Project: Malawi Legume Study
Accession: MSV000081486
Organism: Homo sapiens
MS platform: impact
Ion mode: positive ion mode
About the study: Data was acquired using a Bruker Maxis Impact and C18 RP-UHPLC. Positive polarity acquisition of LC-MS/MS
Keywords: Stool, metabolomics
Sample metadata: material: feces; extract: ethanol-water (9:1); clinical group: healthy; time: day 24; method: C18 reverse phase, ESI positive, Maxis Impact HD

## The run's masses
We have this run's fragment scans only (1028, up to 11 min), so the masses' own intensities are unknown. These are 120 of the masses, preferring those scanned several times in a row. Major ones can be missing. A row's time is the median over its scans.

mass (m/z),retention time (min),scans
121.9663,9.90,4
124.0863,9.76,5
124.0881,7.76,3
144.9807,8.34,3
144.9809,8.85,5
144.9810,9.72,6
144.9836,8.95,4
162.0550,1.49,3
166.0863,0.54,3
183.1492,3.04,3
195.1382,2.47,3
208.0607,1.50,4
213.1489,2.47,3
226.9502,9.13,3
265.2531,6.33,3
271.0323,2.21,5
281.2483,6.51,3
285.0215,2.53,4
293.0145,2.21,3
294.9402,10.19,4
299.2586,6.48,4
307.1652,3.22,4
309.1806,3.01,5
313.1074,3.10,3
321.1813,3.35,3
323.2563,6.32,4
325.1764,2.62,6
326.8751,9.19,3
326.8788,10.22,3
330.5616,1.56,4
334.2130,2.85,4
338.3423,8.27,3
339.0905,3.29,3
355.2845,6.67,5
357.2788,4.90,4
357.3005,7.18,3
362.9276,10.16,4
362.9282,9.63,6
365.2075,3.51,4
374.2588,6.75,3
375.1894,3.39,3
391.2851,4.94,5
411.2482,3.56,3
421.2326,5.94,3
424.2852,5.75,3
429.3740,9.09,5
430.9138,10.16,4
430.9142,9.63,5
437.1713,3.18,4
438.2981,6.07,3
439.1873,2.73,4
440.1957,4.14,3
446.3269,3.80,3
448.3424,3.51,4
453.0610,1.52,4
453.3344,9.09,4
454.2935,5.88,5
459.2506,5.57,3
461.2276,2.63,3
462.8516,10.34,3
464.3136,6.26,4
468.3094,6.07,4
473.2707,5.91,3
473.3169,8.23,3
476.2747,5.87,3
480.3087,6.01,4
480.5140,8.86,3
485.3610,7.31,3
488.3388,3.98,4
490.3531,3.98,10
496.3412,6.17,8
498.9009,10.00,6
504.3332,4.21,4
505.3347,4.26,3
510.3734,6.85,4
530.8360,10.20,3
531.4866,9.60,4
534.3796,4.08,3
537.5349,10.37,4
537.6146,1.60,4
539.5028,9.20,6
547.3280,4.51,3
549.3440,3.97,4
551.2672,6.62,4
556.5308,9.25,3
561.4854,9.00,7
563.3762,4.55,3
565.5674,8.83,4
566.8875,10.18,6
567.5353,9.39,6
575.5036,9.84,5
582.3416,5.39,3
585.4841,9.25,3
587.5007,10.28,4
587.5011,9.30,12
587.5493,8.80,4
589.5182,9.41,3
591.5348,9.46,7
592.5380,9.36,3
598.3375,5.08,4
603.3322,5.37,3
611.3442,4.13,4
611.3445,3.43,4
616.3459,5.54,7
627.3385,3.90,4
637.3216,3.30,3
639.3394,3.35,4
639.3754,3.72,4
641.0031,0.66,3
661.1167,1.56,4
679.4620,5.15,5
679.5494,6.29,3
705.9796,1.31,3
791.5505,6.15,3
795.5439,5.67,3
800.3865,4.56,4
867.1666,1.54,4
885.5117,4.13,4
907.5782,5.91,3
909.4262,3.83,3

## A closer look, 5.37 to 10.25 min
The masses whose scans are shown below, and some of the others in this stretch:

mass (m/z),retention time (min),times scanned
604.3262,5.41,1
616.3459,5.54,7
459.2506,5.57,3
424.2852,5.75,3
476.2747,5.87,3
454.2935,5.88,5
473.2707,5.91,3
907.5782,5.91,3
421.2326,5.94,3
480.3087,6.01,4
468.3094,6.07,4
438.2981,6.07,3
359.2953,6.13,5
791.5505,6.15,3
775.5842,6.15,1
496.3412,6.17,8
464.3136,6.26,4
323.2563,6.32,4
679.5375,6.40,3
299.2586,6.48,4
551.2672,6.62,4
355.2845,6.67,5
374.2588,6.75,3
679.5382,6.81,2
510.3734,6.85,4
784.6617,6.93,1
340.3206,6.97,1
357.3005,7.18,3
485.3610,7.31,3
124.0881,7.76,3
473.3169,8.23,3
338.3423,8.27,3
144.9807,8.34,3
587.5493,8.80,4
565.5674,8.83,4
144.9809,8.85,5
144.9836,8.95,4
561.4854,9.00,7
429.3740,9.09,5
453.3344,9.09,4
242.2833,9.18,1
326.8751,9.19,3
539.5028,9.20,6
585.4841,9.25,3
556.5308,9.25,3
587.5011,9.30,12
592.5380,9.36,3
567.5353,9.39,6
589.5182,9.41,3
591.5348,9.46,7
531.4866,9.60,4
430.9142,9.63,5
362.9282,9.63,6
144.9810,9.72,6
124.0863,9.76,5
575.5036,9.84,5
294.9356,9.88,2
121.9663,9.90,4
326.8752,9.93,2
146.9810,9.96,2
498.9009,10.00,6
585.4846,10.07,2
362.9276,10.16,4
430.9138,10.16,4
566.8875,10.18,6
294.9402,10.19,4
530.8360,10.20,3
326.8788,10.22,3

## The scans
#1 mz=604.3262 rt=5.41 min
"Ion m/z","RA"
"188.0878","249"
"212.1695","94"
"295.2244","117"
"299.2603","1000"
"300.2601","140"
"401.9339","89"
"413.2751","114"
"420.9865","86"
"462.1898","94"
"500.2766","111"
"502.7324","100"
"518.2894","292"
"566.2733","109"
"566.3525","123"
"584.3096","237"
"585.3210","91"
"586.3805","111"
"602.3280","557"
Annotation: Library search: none. No formula scored well.

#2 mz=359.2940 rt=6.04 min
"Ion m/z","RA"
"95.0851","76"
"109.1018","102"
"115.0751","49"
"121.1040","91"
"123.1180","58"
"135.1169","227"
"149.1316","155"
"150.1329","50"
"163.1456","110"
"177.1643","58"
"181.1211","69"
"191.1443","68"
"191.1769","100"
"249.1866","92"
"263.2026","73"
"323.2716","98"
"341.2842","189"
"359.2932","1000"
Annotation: Composition C24H39O2+; not identified further. (p = 1.00).
Fragment ions: m/z 359.2932 C24H39O2+ precursor; m/z 341.2842 C24H37O+; m/z 323.2716 C24H35+; m/z 263.2026 C17H27O2+; m/z 249.1866 C16H25O2+; m/z 191.1443 C13H19O+; m/z 181.1211 C11H17O2+; m/z 177.1643 C13H21+; m/z 149.1316 C11H17+; m/z 135.1169 C10H15+; m/z 123.1180 C9H15+; m/z 115.0751 C6H11O2+; m/z 109.1018 C8H13+; m/z 95.0851 C7H11+

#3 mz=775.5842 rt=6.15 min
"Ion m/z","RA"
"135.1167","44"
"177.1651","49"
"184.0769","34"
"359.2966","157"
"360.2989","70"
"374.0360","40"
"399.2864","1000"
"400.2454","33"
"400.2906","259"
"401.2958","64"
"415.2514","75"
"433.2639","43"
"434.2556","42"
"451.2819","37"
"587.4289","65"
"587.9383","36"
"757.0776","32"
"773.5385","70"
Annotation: Composition C48H80NaO6+; not identified further. (p = 1.00). Class: Steroids and steroid derivatives.
Fragment ions: m/z 359.2966 C24H39O2+; m/z 177.1651 C13H21+; m/z 135.1167 C10H15+

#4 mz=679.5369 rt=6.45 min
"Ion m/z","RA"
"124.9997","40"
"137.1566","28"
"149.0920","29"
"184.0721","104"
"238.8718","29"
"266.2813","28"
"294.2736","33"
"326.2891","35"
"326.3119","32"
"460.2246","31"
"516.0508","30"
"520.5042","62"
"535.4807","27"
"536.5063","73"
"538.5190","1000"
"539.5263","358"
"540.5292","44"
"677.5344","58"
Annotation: Composition C36H76N2O7P+; not identified further. (p = 0.98). Class: Organic phosphoric acids and derivatives.
Fragment ions: m/z 538.5190 C34H68NO3+; m/z 536.5063 C34H66NO3+; m/z 184.0721 C5H15NO4P+

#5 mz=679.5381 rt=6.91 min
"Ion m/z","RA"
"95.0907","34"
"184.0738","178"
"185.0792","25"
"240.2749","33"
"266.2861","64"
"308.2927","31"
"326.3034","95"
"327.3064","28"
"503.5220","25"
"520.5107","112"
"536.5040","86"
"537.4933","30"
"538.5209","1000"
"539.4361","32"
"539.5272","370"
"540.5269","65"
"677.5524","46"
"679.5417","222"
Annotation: Composition C36H76N2O7P+; not identified further. (p = 0.98). Class: Organic phosphoric acids and derivatives.
Fragment ions: m/z 679.5417 C36H76N2O7P+ precursor; m/z 538.5209 C34H68NO3+; m/z 536.5040 C34H66NO3+; m/z 520.5107 C34H66NO2+; m/z 326.3034 C20H40NO2+; m/z 266.2861 C18H36N+; m/z 184.0738 C5H15NO4P+

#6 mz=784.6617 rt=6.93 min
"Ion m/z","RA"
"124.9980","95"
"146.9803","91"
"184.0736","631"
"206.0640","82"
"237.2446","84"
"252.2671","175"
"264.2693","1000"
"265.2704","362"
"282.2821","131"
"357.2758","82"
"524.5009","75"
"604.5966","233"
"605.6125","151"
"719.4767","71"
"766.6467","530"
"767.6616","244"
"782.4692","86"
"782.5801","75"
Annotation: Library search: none. No formula scored well. Mass differences fit H2O to 766.6467, C6H12O6 to 604.5966.

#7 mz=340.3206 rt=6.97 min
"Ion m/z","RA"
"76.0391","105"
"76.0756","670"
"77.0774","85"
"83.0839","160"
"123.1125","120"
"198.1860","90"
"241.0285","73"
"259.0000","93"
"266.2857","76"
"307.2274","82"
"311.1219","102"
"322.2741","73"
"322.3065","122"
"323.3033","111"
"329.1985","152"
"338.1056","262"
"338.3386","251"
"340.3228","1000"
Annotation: A weak lead: FA 18:1 amide of isopropanolamine, C21H41NO2, [M+H]+.

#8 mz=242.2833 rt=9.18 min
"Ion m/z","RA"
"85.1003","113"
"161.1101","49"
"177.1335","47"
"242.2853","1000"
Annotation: Composition C16H36N+; not identified further. (p = 0.96). Class: Organonitrogen compounds.
Fragment ions: m/z 242.2853 C16H36N+ precursor; m/z 85.1003 C6H13+

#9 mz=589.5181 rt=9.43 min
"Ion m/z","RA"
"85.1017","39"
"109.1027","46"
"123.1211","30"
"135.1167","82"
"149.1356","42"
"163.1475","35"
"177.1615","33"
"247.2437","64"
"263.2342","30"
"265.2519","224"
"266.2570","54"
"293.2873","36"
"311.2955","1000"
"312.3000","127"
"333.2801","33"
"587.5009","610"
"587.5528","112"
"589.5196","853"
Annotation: Likely formula C36H70O4 ([M+Na]+, ion C36H70NaO4+). (p = 0.93). Class: Fatty Acyls. This ion alone may not settle the call.
Fragment ions: m/z 589.5196 C36H70NaO4+ precursor; m/z 311.2955 C20H39O2+; m/z 247.2437 C18H31+; m/z 135.1167 C10H15+

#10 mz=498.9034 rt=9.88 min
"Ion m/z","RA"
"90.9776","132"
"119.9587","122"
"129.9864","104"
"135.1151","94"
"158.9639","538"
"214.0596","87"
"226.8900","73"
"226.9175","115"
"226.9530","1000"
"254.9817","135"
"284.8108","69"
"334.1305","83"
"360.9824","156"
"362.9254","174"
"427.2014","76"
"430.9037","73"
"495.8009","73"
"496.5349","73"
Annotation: Likely salt cluster ion. A better scan would help confirm this. (p = 0.54)

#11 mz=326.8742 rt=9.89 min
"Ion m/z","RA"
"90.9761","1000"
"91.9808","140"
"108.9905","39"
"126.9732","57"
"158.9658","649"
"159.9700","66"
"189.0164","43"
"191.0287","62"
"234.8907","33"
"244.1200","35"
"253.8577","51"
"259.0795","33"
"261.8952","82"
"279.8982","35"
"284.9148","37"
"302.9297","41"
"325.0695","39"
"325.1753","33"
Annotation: Likely inorganic or metal-containing ion. (p = 0.80)

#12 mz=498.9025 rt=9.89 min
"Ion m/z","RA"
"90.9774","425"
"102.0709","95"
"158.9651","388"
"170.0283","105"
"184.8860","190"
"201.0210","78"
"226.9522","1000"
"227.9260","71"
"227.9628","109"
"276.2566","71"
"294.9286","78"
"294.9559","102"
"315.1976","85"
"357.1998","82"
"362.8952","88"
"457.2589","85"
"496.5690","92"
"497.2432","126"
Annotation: Likely salt cluster ion. A better scan would help confirm this. (p = 0.63)

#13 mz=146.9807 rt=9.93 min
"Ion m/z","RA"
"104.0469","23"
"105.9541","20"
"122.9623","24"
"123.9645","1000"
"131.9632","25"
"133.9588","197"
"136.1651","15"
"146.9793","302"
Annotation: Likely inorganic or metal-containing ion. (p = 0.80)

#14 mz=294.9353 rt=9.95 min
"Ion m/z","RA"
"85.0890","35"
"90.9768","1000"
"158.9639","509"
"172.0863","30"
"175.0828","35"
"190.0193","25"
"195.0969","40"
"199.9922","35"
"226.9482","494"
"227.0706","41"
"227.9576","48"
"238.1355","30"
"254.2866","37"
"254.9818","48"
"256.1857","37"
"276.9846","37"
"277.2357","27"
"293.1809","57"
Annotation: Likely inorganic or metal-containing ion. (p = 0.80)

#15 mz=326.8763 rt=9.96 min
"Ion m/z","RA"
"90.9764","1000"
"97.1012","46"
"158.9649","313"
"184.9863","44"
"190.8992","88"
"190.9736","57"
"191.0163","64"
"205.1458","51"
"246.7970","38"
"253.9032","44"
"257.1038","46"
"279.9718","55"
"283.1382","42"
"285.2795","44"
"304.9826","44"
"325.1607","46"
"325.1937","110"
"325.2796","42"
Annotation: Likely inorganic or metal-containing ion. (p = 0.80)

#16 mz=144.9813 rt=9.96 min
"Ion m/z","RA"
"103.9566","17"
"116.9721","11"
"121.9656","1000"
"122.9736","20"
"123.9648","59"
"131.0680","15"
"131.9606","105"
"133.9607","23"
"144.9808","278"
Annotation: Likely inorganic or metal-containing ion. (p = 0.80)

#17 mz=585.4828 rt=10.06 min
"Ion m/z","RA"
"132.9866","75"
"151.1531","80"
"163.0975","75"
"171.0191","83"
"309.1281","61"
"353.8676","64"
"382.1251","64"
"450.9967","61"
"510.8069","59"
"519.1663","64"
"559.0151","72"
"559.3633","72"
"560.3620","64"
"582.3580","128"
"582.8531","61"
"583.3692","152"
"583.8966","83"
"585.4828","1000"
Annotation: Best ion formula, uncertain: C36H66NaO4+. A better scan would help confirm this.

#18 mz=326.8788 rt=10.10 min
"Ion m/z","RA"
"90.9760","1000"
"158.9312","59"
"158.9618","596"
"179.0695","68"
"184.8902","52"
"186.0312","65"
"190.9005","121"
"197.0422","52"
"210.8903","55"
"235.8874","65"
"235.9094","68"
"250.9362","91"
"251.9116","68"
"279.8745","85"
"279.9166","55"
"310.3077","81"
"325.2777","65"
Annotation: Reads as salt cluster ion (C2H4O4Cl2F3Na3K+). A better scan would help confirm this. (p = 0.94)

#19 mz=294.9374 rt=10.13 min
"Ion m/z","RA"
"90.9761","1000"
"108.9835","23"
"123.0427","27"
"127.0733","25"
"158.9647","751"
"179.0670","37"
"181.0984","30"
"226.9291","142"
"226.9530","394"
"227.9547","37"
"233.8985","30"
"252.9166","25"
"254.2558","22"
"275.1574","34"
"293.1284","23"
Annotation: Likely salt cluster ion. (p = 0.80)

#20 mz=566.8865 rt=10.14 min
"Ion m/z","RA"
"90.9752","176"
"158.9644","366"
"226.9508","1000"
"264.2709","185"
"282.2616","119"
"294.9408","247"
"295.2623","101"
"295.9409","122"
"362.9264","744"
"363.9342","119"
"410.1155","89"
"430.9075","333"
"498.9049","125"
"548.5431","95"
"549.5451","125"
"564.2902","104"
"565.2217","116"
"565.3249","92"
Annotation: Likely salt cluster ion. A better scan would help confirm this. (p = 0.68)

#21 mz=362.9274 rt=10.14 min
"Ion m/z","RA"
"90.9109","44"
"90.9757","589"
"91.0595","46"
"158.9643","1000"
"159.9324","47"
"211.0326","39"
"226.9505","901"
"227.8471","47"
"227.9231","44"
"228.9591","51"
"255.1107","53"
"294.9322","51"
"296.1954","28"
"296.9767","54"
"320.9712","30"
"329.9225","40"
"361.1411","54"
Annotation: Likely salt cluster ion. (p = 0.80)

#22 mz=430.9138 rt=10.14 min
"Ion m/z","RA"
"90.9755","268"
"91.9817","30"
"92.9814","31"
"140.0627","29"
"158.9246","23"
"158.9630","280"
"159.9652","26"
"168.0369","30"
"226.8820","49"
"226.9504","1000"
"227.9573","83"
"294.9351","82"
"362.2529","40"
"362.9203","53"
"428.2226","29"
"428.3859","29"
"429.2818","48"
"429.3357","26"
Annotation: Likely salt cluster ion. (p = 0.80)

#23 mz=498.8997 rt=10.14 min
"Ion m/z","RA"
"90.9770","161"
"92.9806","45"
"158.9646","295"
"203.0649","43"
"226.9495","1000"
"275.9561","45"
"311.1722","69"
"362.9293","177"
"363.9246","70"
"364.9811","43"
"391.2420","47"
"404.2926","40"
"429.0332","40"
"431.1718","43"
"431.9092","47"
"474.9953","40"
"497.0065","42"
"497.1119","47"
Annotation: Likely salt cluster ion. (p = 0.80)

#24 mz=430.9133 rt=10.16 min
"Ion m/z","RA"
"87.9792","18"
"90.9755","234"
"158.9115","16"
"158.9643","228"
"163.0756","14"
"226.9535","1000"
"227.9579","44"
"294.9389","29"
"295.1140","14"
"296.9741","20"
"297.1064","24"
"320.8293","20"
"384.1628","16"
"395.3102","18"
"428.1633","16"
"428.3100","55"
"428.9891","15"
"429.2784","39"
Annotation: Likely salt cluster ion. (p = 0.80)

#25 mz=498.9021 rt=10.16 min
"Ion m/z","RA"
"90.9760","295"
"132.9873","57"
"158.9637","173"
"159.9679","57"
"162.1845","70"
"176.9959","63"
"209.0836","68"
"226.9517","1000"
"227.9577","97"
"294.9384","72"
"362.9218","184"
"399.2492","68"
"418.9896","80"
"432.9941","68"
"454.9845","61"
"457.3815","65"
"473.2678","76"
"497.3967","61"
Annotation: Likely salt cluster ion. A better scan would help confirm this. (p = 0.54)

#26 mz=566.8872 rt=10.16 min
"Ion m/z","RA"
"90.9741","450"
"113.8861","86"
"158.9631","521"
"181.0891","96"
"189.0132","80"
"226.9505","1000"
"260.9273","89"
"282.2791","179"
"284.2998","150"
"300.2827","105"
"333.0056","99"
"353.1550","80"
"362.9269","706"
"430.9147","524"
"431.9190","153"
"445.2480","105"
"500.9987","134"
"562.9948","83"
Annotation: Likely salt cluster ion. A better scan would help confirm this. (p = 0.68)

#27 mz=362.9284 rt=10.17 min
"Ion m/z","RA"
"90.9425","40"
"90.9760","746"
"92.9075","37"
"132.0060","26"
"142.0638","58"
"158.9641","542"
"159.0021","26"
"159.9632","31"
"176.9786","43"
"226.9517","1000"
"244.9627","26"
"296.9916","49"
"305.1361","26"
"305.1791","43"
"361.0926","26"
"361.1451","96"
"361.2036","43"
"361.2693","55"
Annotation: Likely salt cluster ion. (p = 0.80)

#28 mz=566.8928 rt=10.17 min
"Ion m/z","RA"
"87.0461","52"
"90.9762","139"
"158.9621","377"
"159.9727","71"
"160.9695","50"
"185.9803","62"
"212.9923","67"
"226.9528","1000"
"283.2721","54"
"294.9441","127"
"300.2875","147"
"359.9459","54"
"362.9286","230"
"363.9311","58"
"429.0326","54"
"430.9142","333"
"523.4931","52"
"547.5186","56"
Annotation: Likely salt cluster ion. (p = 0.80)

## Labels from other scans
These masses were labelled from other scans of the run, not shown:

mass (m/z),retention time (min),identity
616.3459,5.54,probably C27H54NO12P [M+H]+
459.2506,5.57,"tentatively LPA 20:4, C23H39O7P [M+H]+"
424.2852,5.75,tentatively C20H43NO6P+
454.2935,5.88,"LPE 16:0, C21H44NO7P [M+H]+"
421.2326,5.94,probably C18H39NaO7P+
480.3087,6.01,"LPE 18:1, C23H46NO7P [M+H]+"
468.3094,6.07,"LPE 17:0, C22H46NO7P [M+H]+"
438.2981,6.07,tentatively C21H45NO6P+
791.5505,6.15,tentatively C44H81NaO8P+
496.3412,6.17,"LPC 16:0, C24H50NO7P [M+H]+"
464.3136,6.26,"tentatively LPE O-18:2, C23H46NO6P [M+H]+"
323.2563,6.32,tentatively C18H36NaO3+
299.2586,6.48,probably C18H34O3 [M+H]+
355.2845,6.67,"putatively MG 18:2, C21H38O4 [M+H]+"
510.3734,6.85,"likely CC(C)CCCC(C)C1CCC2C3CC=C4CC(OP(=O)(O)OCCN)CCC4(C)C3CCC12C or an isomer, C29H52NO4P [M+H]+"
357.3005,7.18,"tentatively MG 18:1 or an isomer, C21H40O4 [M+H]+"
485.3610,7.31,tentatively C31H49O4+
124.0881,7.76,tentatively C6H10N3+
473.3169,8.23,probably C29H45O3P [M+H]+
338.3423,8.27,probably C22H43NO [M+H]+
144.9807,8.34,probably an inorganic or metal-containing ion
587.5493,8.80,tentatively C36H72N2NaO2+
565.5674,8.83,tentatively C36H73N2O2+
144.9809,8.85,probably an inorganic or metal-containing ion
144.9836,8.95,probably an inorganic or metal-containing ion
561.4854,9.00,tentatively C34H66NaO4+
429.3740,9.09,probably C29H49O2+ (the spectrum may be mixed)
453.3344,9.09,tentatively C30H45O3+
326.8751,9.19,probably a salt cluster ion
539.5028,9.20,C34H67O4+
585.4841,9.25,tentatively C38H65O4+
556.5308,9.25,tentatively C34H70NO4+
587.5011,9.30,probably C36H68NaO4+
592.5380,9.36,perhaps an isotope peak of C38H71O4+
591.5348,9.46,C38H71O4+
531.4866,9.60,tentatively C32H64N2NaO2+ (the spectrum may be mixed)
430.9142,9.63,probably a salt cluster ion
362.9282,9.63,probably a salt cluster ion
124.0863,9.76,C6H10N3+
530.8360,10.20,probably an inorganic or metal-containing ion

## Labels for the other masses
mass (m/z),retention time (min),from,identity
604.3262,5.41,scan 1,not assigned
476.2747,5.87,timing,probably [M+Na]+ of the molecule that gives 454.2935 (LPE 16:0)
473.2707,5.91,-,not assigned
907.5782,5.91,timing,probably [2M+H]+ of the molecule that gives 454.2935 (LPE 16:0)
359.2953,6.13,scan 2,C24H39O2+
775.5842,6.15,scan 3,C48H80NaO6+
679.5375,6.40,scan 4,C36H76N2O7P+
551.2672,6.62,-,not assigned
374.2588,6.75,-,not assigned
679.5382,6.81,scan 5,C36H76N2O7P+
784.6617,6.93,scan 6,not assigned
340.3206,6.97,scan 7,"tentatively FA 18:1 amide of isopropanolamine, C21H41NO2 [M+H]+, usually a lab contaminant"
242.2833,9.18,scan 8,C16H36N+
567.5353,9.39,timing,probably [M+H]+ of the molecule that gives 589.5182 (C36H70O4)
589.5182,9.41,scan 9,probably C36H70O4 [M+Na]+
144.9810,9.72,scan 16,probably an inorganic or metal-containing ion
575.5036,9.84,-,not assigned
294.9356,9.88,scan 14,probably an inorganic or metal-containing ion
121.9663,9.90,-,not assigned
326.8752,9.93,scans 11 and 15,probably an inorganic or metal-containing ion
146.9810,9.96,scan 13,probably an inorganic or metal-containing ion
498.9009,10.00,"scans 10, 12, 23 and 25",probably a salt cluster ion
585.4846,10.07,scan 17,tentatively C36H66NaO4+
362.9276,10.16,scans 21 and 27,probably a salt cluster ion
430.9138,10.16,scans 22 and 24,probably a salt cluster ion
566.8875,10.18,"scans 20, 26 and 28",probably a salt cluster ion
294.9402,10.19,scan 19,probably a salt cluster ion
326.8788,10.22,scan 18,probably a salt cluster ion

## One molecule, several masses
- At 5.88 min, 3 masses probably come from one molecule, LPE 16:0 (C21H44NO7P): 454.2935 [M+H]+, 476.2747 [M+Na]+ and 907.5782 [2M+H]+.
- At 9.41 min, 2 masses probably come from one molecule, C36H70O4: 589.5182 [M+Na]+ and 567.5353 [M+H]+.